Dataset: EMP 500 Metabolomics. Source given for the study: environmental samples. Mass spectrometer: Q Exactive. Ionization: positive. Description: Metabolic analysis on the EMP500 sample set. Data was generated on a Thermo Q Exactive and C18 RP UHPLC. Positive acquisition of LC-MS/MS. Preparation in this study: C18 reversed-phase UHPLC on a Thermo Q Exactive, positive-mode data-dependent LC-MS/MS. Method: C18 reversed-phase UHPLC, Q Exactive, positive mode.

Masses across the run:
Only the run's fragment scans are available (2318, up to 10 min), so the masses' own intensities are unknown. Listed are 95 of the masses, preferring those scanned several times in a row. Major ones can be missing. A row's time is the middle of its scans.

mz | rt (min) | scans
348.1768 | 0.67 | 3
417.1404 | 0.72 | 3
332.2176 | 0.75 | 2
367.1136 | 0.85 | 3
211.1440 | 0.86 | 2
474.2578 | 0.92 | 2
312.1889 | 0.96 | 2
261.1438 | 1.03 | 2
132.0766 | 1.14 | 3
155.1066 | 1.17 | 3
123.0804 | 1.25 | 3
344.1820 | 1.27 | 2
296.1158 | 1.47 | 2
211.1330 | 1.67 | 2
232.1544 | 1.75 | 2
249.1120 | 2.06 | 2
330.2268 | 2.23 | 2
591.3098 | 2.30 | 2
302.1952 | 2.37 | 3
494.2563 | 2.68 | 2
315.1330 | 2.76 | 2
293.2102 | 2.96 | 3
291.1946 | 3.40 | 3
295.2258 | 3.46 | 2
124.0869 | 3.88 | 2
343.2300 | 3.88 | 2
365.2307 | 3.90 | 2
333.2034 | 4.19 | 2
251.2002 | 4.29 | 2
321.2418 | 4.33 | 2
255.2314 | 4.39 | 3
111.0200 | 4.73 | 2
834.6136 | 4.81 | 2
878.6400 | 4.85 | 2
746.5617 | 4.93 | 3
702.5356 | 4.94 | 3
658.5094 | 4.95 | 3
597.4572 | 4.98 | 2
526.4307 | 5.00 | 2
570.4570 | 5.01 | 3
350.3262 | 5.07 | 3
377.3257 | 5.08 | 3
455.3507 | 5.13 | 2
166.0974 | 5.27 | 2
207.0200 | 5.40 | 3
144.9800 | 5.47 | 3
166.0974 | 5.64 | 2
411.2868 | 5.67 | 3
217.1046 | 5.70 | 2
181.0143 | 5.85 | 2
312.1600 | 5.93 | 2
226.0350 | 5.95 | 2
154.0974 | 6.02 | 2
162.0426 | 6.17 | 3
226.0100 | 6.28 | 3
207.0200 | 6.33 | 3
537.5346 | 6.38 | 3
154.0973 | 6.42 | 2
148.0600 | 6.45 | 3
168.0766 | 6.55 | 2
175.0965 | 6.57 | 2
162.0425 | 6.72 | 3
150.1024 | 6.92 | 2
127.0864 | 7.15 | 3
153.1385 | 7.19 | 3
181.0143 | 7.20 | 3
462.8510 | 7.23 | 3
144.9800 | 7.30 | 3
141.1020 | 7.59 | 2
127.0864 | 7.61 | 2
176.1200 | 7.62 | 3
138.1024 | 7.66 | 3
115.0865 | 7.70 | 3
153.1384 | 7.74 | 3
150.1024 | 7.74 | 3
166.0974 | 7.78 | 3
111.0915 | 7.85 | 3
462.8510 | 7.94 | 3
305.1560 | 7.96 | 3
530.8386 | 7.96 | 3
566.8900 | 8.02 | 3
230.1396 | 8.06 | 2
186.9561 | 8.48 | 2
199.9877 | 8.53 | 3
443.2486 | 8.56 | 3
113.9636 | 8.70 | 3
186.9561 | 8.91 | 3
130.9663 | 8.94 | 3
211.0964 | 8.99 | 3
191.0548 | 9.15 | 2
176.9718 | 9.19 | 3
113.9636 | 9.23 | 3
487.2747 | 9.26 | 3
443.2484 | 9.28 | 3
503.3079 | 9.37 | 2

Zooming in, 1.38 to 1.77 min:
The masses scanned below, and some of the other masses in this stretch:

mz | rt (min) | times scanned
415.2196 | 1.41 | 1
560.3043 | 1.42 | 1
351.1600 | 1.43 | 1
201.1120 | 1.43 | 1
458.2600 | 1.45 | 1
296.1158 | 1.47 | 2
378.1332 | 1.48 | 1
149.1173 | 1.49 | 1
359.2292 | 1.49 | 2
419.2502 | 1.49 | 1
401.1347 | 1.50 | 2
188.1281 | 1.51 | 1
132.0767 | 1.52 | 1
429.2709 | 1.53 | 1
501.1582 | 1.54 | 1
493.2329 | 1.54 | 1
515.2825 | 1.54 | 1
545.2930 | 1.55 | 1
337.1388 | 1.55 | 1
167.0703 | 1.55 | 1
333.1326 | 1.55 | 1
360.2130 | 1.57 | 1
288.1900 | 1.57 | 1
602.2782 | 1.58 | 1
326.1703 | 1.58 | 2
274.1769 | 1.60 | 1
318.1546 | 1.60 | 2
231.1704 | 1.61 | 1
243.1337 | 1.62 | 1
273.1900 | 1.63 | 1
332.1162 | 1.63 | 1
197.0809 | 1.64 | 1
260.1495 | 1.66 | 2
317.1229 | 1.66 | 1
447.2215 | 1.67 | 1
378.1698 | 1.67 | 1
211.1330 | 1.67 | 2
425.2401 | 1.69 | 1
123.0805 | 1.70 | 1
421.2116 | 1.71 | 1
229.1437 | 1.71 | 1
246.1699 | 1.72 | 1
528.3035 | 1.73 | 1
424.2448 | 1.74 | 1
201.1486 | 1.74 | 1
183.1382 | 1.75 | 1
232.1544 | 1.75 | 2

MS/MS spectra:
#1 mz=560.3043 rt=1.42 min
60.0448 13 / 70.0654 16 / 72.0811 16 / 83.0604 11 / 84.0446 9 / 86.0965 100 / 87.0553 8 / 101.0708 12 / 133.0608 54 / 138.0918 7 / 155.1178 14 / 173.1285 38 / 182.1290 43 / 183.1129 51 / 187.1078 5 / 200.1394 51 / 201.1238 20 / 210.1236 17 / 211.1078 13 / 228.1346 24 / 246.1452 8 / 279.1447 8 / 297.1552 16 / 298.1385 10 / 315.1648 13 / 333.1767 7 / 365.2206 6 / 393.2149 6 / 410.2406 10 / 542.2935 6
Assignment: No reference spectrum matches. No formula scored well. Low-mass fragments fit 138.0918 C8H12NO+, 101.0708 C4H9N2O+, 87.0553 C3H7N2O+, 86.0965 C5H12N+, 84.0446 C4H6NO+, 83.0604 C4H7N2+, 72.0811 C4H10N+, 70.0654 C4H8N+, 60.0448 C2H6NO+. Often a marker: 86.0965 (leucine or isoleucine immonium), 70.0654 (proline immonium); isomers are possible.

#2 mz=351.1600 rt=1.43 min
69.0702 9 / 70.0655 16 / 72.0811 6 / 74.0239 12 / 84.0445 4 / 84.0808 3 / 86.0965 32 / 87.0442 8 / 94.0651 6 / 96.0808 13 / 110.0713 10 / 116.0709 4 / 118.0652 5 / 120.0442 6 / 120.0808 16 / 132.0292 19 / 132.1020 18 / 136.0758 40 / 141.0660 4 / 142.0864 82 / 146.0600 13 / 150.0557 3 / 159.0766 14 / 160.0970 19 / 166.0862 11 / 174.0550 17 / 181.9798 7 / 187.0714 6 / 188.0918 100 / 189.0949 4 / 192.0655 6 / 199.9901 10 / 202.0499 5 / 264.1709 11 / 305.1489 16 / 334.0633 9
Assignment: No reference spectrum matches. No formula scored well. Low-mass fragments fit 160.0970 C7H14NO3+, 159.0766 C6H11N2O3+, 142.0864 C7H12NO2+, 136.0758 C8H10NO+, 120.0808 C8H10N+, 96.0808 C6H10N+, 94.0651 C6H8N+, 87.0442 C4H7O2+, 86.0965 C5H12N+, 74.0239 C2H4NO2+, 72.0811 C4H10N+, 70.0655 C4H8N+, 69.0702 C5H9+. Often a marker: 136.0758 (tyrosine immonium), 120.0808 (phenylalanine immonium), 86.0965 (leucine or isoleucine immonium); isomers are possible.

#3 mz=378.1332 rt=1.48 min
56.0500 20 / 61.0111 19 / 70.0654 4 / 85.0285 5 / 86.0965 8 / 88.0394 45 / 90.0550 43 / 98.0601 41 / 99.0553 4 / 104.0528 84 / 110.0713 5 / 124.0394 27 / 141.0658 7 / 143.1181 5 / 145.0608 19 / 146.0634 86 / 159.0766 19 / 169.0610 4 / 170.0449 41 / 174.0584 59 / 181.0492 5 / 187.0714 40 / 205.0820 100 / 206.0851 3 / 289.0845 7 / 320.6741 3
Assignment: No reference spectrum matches. Ranked ion formulas (unconfirmed): C14H24N3O7S+ 0.32. Low-mass fragments fit 159.0766 C6H11N2O3+, 145.0608 C5H9N2O3+, 141.0658 C6H9N2O2+, 124.0394 C6H6NO2+, 90.0550 C3H8NO2+, 88.0394 C3H6NO2+, 86.0965 C5H12N+, 56.0500 C3H6N+.

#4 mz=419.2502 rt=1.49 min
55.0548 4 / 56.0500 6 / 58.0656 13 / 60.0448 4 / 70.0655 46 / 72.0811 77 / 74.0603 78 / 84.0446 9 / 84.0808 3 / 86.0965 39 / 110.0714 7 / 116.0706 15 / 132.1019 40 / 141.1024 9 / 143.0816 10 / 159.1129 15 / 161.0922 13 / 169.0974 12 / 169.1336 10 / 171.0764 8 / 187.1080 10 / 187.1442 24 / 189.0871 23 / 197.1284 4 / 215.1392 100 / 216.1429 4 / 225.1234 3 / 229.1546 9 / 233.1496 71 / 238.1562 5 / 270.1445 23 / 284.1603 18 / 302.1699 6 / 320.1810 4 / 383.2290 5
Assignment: Ion C18H35N4O7+, likely [M+H]+ of C18H34N4O7; structure open. (p = 0.99).
Structure candidates for C18H34N4O7 [M+H]+, most likely first: 10% CC(C)CC(NC(=O)C(NC(=O)C(CO)NC(=O)C(N)C(C)C)C(C)O)C(=O)O (in silico); 90% none of these
Peak formulas, by exact mass: 56.0500 C3H6N+; 58.0656 C3H8N+; 60.0448 C2H6NO+; 70.0655 C4H8N+; 72.0811 C4H10N+; 74.0603 C3H8NO+; 84.0446 C4H6NO+; 86.0965 C5H12N+; 110.0714 C5H8N3+; 116.0706 C5H10NO2+; 132.1019 C6H14NO2+; 141.1024 C7H13N2O+; 143.0816 C6H11N2O2+; 159.1129 C7H15N2O2+; 161.0922 C6H13N2O3+; 169.0974 C8H13N2O2+; 169.1336 C9H17N2O+; 171.0764 C7H11N2O3+; 187.1080 C8H15N2O3+; 187.1442 C9H19N2O2+; 189.0871 C7H13N2O4+; 215.1392 C10H19N2O3+; 229.1546 C11H21N2O3+; 233.1496 C10H21N2O4+; 270.1445 C12H20N3O4+; 284.1603 C13H22N3O4+; 302.1699 C13H24N3O5+; 320.1810 C13H26N3O6+ (C5H9NO lost); 383.2290 C18H31N4O5+ (2 H2O lost)

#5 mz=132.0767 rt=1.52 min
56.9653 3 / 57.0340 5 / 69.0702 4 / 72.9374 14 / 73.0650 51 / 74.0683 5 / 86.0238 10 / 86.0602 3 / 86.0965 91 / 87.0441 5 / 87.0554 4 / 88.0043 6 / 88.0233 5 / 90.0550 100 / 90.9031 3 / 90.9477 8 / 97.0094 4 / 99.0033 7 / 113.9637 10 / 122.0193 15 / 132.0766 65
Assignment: [M+H]+ of C4H9N3O2, probably Creatine, CN(CC(=O)O)C(=N)N.

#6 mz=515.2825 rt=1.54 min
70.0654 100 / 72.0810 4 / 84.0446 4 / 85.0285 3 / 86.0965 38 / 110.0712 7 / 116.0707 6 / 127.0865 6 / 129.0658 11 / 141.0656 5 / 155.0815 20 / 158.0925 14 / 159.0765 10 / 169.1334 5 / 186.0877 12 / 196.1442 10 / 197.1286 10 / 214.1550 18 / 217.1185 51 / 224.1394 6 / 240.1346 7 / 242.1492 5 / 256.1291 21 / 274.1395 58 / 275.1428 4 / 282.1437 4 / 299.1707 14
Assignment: Ion formula probably C22H39N6O8+. (p = 0.57).
Peak formulas, by exact mass: 70.0654 C4H8N+; 86.0965 C5H12N+; 110.0712 C5H8N3+; 116.0707 C5H10NO2+; 127.0865 C6H11N2O+; 129.0658 C5H9N2O2+; 141.0656 C6H9N2O2+; 155.0815 C7H11N2O2+; 158.0925 C6H12N3O2+; 159.0765 C6H11N2O3+; 169.1334 C9H17N2O+; 186.0877 C7H12N3O3+; 196.1442 C10H18N3O+; 197.1286 C10H17N2O2+; 214.1550 C10H20N3O2+; 224.1394 C11H18N3O2+; 240.1346 C11H18N3O3+; 242.1492 C11H20N3O3+; 256.1291 C11H18N3O4+; 274.1395 C11H20N3O5+

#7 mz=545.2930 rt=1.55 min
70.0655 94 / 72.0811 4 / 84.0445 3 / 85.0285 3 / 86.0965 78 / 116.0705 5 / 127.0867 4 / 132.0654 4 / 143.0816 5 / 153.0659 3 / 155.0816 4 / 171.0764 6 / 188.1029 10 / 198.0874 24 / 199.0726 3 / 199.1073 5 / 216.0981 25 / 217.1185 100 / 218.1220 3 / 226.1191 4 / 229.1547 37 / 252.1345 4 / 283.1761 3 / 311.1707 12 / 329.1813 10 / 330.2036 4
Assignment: Ion C23H41N6O9+, likely [M+H]+ of C23H40N6O9; structure open. (p = 0.95). Class: Polypeptides.
Structure candidates for C23H40N6O9 [M+H]+, most likely first: 8% CC(C)CC(NC(=O)C(NC(=O)C(N)CC(N)=O)C(C)O)C(=O)N1CCCC1C(=O)NC(C(=O)O)C(C)O; 3% CCC(C)C(NC(=O)C(NC(=O)C(N)CC(N)=O)C(C)O)C(=O)N1CCCC1C(=O)NC(C(=O)O)C(C)O (in silico); 89% none of these
Peak formulas, by exact mass: 70.0655 C4H8N+; 72.0811 C4H10N+; 86.0965 C5H12N+; 116.0705 C5H10NO2+; 132.0654 C5H10NO3+; 143.0816 C6H11N2O2+; 171.0764 C7H11N2O3+; 188.1029 C7H14N3O3+; 198.0874 C8H12N3O3+; 199.1073 C9H15N2O3+; 216.0981 C8H14N3O4+; 226.1191 C10H16N3O3+; 229.1547 C11H21N2O3+; 252.1345 C12H18N3O3+

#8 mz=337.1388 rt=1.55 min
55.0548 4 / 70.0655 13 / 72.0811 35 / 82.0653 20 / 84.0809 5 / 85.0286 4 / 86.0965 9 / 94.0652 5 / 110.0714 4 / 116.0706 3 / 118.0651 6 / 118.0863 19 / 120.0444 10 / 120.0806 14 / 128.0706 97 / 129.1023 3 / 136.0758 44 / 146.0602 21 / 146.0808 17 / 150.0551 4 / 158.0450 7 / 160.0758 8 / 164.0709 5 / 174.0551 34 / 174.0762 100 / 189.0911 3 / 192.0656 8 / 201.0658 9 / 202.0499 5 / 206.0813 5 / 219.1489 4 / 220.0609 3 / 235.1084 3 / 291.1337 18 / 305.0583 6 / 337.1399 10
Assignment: Ion C16H21N2O6+, likely [M+H]+ of C16H20N2O6; structure open. (p = 0.93).
Peak formulas, by exact mass: 70.0655 C4H8N+; 72.0811 C4H10N+; 82.0653 C5H8N+; 84.0809 C5H10N+; 86.0965 C5H12N+; 94.0652 C6H8N+; 118.0651 C8H8N+; 118.0863 C5H12NO2+; 120.0444 C7H6NO+; 120.0806 C8H10N+; 128.0706 C6H10NO2+; 136.0758 C8H10NO+; 146.0602 C9H8NO+; 146.0808 C6H12NO3+; 158.0450 C6H8NO4+; 160.0758 C10H10NO+; 164.0709 C9H10NO2+; 174.0551 C10H8NO2+; 174.0762 C7H12NO4+; 192.0656 C10H10NO3+; 201.0658 C11H9N2O2+; 202.0499 C11H8NO3+; 206.0813 C11H12NO3+; 219.1489 C13H19N2O+; 291.1337 C15H19N2O4+ (CH2O2 lost); 337.1399 precursor

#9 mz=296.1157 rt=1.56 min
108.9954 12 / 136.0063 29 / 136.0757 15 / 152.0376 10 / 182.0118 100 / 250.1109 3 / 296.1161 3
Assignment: Ion C11H22NO6S+, likely [M+H]+ of C11H21NO6S; structure open. (p = 0.88). Class: Carboxylic acids and derivatives.
Structure candidates for C11H21NO6S [M+H]+, most likely first: 19% CCCCCC(=O)CC(NCCS(=O)(=O)O)C(=O)O (in silico); 81% none of these
Peak formulas, by exact mass: 108.9954 C2H5O3S+; 136.0063 C3H6NO3S+; 136.0757 C8H10NO+; 152.0376 C4H10NO3S+; 182.0118 C4H8NO5S+; 296.1161 precursor

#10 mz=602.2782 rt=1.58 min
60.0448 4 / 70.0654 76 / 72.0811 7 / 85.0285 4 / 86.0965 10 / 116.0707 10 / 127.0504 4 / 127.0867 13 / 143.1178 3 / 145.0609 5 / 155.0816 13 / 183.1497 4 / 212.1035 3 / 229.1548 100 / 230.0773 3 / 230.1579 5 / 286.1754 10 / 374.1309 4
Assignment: Ion C24H40N7O11+, likely [M+H]+ of C24H39N7O11; structure open. (p = 0.96). Class: Polypeptides.
Peak formulas, by exact mass: 70.0654 C4H8N+; 72.0811 C4H10N+; 86.0965 C5H12N+; 116.0707 C5H10NO2+; 127.0504 C5H7N2O2+; 127.0867 C6H11N2O+; 145.0609 C5H9N2O3+; 155.0816 C7H11N2O2+; 229.1548 C11H21N2O3+; 286.1754 C13H24N3O4+

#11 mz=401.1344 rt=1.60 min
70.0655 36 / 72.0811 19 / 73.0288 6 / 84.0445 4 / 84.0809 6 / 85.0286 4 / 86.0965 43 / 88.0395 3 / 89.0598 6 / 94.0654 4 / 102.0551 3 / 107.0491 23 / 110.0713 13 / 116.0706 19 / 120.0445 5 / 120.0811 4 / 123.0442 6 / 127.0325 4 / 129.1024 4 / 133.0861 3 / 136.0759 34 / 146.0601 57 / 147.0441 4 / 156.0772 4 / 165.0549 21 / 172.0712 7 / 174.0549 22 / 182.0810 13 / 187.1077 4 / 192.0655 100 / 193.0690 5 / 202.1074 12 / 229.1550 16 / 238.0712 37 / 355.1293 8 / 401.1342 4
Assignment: Ion C20H21N2O7+, likely [M+H]+ of C20H20N2O7; structure open. (p = 0.94). Class: Carboxylic acids and derivatives.
Peak formulas, by exact mass: 70.0655 C4H8N+; 72.0811 C4H10N+; 73.0288 C3H5O2+; 84.0445 C4H6NO+; 84.0809 C5H10N+; 86.0965 C5H12N+; 89.0598 C4H9O2+; 107.0491 C7H7O+; 116.0706 C5H10NO2+; 120.0445 C7H6NO+; 123.0442 C7H7O2+; 136.0759 C8H10NO+; 146.0601 C9H8NO+; 147.0441 C9H7O2+; 165.0549 C9H9O3+; 174.0549 C10H8NO2+; 182.0810 C9H12NO3+; 192.0655 C10H10NO3+; 238.0712 C11H12NO5+; 355.1293 C19H19N2O5+ (CH2O2 lost); 401.1342 precursor

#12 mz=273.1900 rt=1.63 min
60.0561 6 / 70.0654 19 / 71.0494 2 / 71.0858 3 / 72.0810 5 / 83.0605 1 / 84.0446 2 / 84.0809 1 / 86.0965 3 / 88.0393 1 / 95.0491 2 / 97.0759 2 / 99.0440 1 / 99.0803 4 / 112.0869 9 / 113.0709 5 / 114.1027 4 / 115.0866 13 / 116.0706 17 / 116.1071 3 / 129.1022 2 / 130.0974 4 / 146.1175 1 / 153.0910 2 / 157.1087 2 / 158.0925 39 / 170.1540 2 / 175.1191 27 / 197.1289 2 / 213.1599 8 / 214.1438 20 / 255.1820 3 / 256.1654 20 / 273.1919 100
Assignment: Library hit: Arg-C6:0; C12H24N4O3; [M+H]+; CCCCCC(=O)NC(CCCN=C(N)N)C(=O)O.
Peak formulas, by exact mass: 70.0654 C4H8N+; 71.0494 C4H7O+; 71.0858 C5H11+ (piece *CCCCC); 72.0810 C4H10N+; 97.0759 C5H9N2+; 99.0803 C6H11O+ (piece *C(=O)CCCCC); 112.0869 C5H10N3+; 113.0709 C5H9N2O+; 114.1027 C5H12N3+; 115.0866 C5H11N2O+; 116.0706 C5H10NO2+; 116.1071 C6H14NO+ (piece *NC(=O)CCCCC); 130.0974 C5H12N3O+; 157.1087 C6H13N4O+; 158.0925 C6H12N3O2+ (piece *C(CCCN=C(N)N)C(=O)O); 170.1540 C10H20NO+; 175.1191 C6H15N4O2+ (piece *NC(CCCN=C(N)N)C(=O)O); 213.1599 C11H21N2O2+ (CH4N2O lost); 214.1438 C11H20NO3+ (piece *CCCC(NC(=O)CCCCC)C(=O)O); 256.1654 C12H22N3O3+ (NH3 lost); 273.1919 precursor

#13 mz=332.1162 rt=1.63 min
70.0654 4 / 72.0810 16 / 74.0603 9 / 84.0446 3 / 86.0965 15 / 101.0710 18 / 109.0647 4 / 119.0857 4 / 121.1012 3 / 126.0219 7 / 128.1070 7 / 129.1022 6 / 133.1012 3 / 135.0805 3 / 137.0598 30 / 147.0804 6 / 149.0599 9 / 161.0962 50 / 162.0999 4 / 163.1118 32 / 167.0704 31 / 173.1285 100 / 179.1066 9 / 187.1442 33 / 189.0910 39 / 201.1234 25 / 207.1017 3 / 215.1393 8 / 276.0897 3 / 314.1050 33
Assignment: Ion formula probably C14H22NO6S+. (p = 0.57).
Peak formulas, by exact mass: 70.0654 C4H8N+; 72.0810 C4H10N+; 74.0603 C3H8NO+; 86.0965 C5H12N+; 126.0219 C2H8NO3S+; 128.1070 C7H14NO+; 137.0598 C8H9O2+; 147.0804 C10H11O+; 149.0599 C9H9O2+; 161.0962 C11H13O+; 163.1118 C11H15O+; 167.0704 C9H11O3+; 179.1066 C11H15O2+; 189.0910 C12H13O2+; 314.1050 C14H20NO5S+ (H2O lost)

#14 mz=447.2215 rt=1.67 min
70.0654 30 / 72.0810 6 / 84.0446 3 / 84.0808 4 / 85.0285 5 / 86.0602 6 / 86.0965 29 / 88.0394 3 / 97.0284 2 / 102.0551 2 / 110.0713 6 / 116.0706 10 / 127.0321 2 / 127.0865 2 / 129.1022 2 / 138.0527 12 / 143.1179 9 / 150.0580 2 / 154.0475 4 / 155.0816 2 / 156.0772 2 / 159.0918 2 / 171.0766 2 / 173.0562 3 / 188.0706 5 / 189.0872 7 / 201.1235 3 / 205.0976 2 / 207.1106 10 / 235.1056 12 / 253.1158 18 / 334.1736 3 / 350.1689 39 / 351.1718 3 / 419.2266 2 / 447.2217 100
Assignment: Ion C20H32N4NaO6+, likely [M+Na]+ of C20H32N4O6; structure open. (p = 0.91).
Structure candidates for C20H32N4O6 [M+Na]+, most likely first: 11% CC(=O)NC(C)C(=O)NC(C(=O)N1CCCC1C(=O)N1CCCC1C(=O)O)C(C)C (in silico); 89% none of these
Peak formulas, by exact mass: 70.0654 C4H8N+; 72.0810 C4H10N+; 84.0446 C4H6NO+; 84.0808 C5H10N+; 85.0285 C4H5O2+; 86.0602 C4H8NO+; 86.0965 C5H12N+; 88.0394 C3H6NO2+; 97.0284 C5H5O2+; 102.0551 C4H8NO2+; 110.0713 C5H8N3+; 116.0706 C5H10NO2+; 127.0865 C6H11N2O+; 129.1022 C6H13N2O+; 138.0527 C5H9NNaO2+; 143.1179 C7H15N2O+; 154.0475 C5H9NNaO3+; 155.0816 C7H11N2O2+; 156.0772 C6H10N3O2+; 159.0918 C10H11N2+; 171.0766 C7H11N2O3+; 173.0562 C6H9N2O4+; 188.0706 C11H10NO2+; 189.0872 C7H13N2O4+; 201.1235 C9H17N2O3+; 207.1106 C9H16N2NaO2+; 235.1056 C10H16N2NaO3+; 253.1158 C10H18N2NaO4+; 334.1736 C15H25N3NaO4+; 419.2266 C19H32N4NaO5+ (CO lost); 447.2217 precursor

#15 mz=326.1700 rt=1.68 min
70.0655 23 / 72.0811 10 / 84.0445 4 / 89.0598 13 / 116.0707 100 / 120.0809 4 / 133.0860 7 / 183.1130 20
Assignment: The ion is C15H24N3O5+. (p = 0.97). Class: Carboxylic acids and derivatives.
Structure candidates, most likely first: 10% Glu-Val-Pro, CC(C)C(NC(=O)C(N)CCC(=O)O)C(=O)N1CCCC1C(=O)O as [M+H-H2O]+; 7% CC(C)C(NC(=O)C1CCC(=O)N1)C(=O)N1CCCC1C(=O)O as [M+H]+ (in silico); 83% none of these
Peak formulas, by exact mass: 70.0655 C4H8N+; 72.0811 C4H10N+; 89.0598 C4H9O2+; 116.0707 C5H10NO2+; 120.0809 C8H10N+; 133.0860 C6H13O3+; 183.1130 C9H15N2O2+

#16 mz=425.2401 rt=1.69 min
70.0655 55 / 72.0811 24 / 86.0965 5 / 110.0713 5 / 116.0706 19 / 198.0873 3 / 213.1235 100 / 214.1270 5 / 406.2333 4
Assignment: Elutes with scan 14, and together they fit one molecule, C20H32N4O6, as [M+Na]+ there and [M+H]+ here. The ion is then C20H33N4O6+.
Peak formulas, by exact mass: 70.0655 C4H8N+; 72.0811 C4H10N+; 86.0965 C5H12N+; 110.0713 C5H8N3+; 116.0706 C5H10NO2+; 213.1235 C10H17N2O3+

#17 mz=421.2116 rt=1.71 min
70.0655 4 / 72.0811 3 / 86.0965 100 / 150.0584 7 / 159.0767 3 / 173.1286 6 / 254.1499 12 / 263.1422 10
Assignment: Ion formula probably C17H33N4O6S+. (p = 0.55).
Peak formulas, by exact mass: 70.0655 C4H8N+; 86.0965 C5H12N+; 150.0584 C5H12NO2S+; 173.1286 C8H17N2O2+; 254.1499 C12H20N3O3+; 263.1422 C11H23N2O3S+

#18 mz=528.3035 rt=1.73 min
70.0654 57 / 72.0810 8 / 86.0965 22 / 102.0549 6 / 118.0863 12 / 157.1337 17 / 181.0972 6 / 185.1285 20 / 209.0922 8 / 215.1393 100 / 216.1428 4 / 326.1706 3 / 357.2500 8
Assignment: Ion C24H42N5O8+, likely [M+H]+ of C24H41N5O8; structure open. (p = 0.91).
Peak formulas, by exact mass: 70.0654 C4H8N+; 72.0810 C4H10N+; 86.0965 C5H12N+; 102.0549 C4H8NO2+; 118.0863 C5H12NO2+; 157.1337 C8H17N2O+; 181.0972 C9H13N2O2+; 185.1285 C9H17N2O2+; 209.0922 C10H13N2O3+; 215.1393 C10H19N2O3+; 357.2500 C17H33N4O4+

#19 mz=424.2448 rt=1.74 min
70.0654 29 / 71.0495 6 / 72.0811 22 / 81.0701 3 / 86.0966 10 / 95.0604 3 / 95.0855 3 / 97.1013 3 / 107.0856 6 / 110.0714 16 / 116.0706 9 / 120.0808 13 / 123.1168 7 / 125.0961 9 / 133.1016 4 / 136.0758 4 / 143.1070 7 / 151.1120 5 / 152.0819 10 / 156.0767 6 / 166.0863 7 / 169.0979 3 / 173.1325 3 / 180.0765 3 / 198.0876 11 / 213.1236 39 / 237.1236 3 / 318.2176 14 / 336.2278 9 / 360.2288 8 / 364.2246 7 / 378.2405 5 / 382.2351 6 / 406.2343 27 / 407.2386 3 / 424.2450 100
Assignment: Ion formula probably C21H34N3O6+. (p = 0.70).
Structure candidates for C21H33N3O6 [M+H]+, most likely first: 12% CCC(C)(C)OC(=O)N1CCCC1C(=O)N1CCCC1C(=O)N1CCCC1C(=O)O; 8% CCCCCC=CC(=O)NC(CO)C(=O)N1CCCC1C(=O)N1CCCC1C(=O)O (in silico); 80% none of these
Peak formulas, by exact mass: 70.0654 C4H8N+; 71.0495 C4H7O+; 72.0811 C4H10N+; 81.0701 C6H9+; 86.0966 C5H12N+; 95.0604 C5H7N2+; 95.0855 C7H11+; 97.1013 C7H13+; 107.0856 C8H11+; 110.0714 C5H8N3+; 116.0706 C5H10NO2+; 120.0808 C8H10N+; 123.1168 C9H15+; 125.0961 C8H13O+; 133.1016 C10H13+; 136.0758 C8H10NO+; 143.1070 C8H15O2+; 151.1120 C10H15O+; 152.0819 C7H10N3O+; 156.0767 C6H10N3O2+; 166.0863 C9H12NO2+; 169.0979 C8H13N2O2+; 173.1325 C13H17+; 180.0765 C8H10N3O2+; 198.0876 C8H12N3O3+; 213.1236 C10H17N2O3+; 237.1236 C12H17N2O3+; 318.2176 C18H28N3O2+; 336.2278 C18H30N3O3+ (C3H4O3 lost); 360.2288 C20H30N3O3+ (CH2O2 + H2O lost); 378.2405 C20H32N3O4+ (CH2O2 lost); 406.2343 C21H32N3O5+ (H2O lost); 424.2450 precursor

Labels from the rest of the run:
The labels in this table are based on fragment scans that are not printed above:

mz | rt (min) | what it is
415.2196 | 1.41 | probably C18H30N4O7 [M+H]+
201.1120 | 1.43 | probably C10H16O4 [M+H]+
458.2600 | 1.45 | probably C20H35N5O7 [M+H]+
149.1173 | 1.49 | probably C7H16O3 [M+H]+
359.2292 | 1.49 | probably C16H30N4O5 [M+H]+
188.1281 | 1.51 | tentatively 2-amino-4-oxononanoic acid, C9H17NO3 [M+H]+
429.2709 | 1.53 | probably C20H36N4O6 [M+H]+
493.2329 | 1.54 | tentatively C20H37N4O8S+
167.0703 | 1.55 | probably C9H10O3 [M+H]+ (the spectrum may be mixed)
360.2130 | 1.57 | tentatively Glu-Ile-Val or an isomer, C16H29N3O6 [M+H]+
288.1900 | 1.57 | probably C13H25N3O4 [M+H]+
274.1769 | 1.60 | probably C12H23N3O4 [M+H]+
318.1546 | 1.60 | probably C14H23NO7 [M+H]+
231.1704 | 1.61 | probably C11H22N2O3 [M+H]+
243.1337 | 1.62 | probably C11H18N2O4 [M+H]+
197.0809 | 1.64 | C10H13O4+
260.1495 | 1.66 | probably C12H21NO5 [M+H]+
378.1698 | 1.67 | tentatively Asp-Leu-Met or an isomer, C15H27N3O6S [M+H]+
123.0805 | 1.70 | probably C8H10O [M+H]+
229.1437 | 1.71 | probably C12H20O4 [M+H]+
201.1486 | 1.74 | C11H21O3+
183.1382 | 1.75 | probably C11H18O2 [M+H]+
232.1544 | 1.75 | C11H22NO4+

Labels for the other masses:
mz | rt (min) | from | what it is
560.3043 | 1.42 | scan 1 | unknown
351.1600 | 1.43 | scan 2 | unknown
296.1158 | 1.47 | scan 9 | probably C11H21NO6S [M+H]+
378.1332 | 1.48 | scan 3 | unknown
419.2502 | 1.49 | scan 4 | probably C18H34N4O7 [M+H]+
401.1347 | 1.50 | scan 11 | probably C20H20N2O7 [M+H]+
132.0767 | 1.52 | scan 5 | likely Creatine, C4H9N3O2 [M+H]+
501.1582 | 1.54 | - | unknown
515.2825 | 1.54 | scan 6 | tentatively C22H39N6O8+
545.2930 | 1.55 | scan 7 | probably C23H40N6O9 [M+H]+
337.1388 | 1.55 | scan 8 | probably C16H20N2O6 [M+H]+
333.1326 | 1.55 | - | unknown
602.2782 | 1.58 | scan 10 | probably C24H39N7O11 [M+H]+
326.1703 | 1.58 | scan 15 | C15H24N3O5+
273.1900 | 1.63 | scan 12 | putatively Arg-C6:0, C12H24N4O3 [M+H]+
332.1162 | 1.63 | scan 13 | tentatively C14H22NO6S+
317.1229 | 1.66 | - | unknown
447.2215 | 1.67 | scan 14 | probably C20H32N4O6 [M+Na]+
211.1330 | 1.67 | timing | probably [M+H-H2O]+ of the molecule that gives 229.1437 (C12H20O4)
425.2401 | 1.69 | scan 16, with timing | probably [M+H]+ of the molecule that gives 447.2215 (C20H32N4O6)
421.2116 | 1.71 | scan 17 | tentatively C17H33N4O6S+
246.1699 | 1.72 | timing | probably [M+NH4]+ of the molecule that gives 229.1437 (C12H20O4)
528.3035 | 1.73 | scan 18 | probably C24H41N5O8 [M+H]+
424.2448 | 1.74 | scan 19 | tentatively C21H34N3O6+

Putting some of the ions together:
- At 1.67 min, 2 masses probably come from one molecule, C20H32N4O6: 447.2215 [M+Na]+ and 425.2401 [M+H]+.
- At 1.71 min, 3 masses probably come from one molecule, C12H20O4: 229.1437 [M+H]+, 246.1699 [M+NH4]+ and 211.1330 [M+H-H2O]+.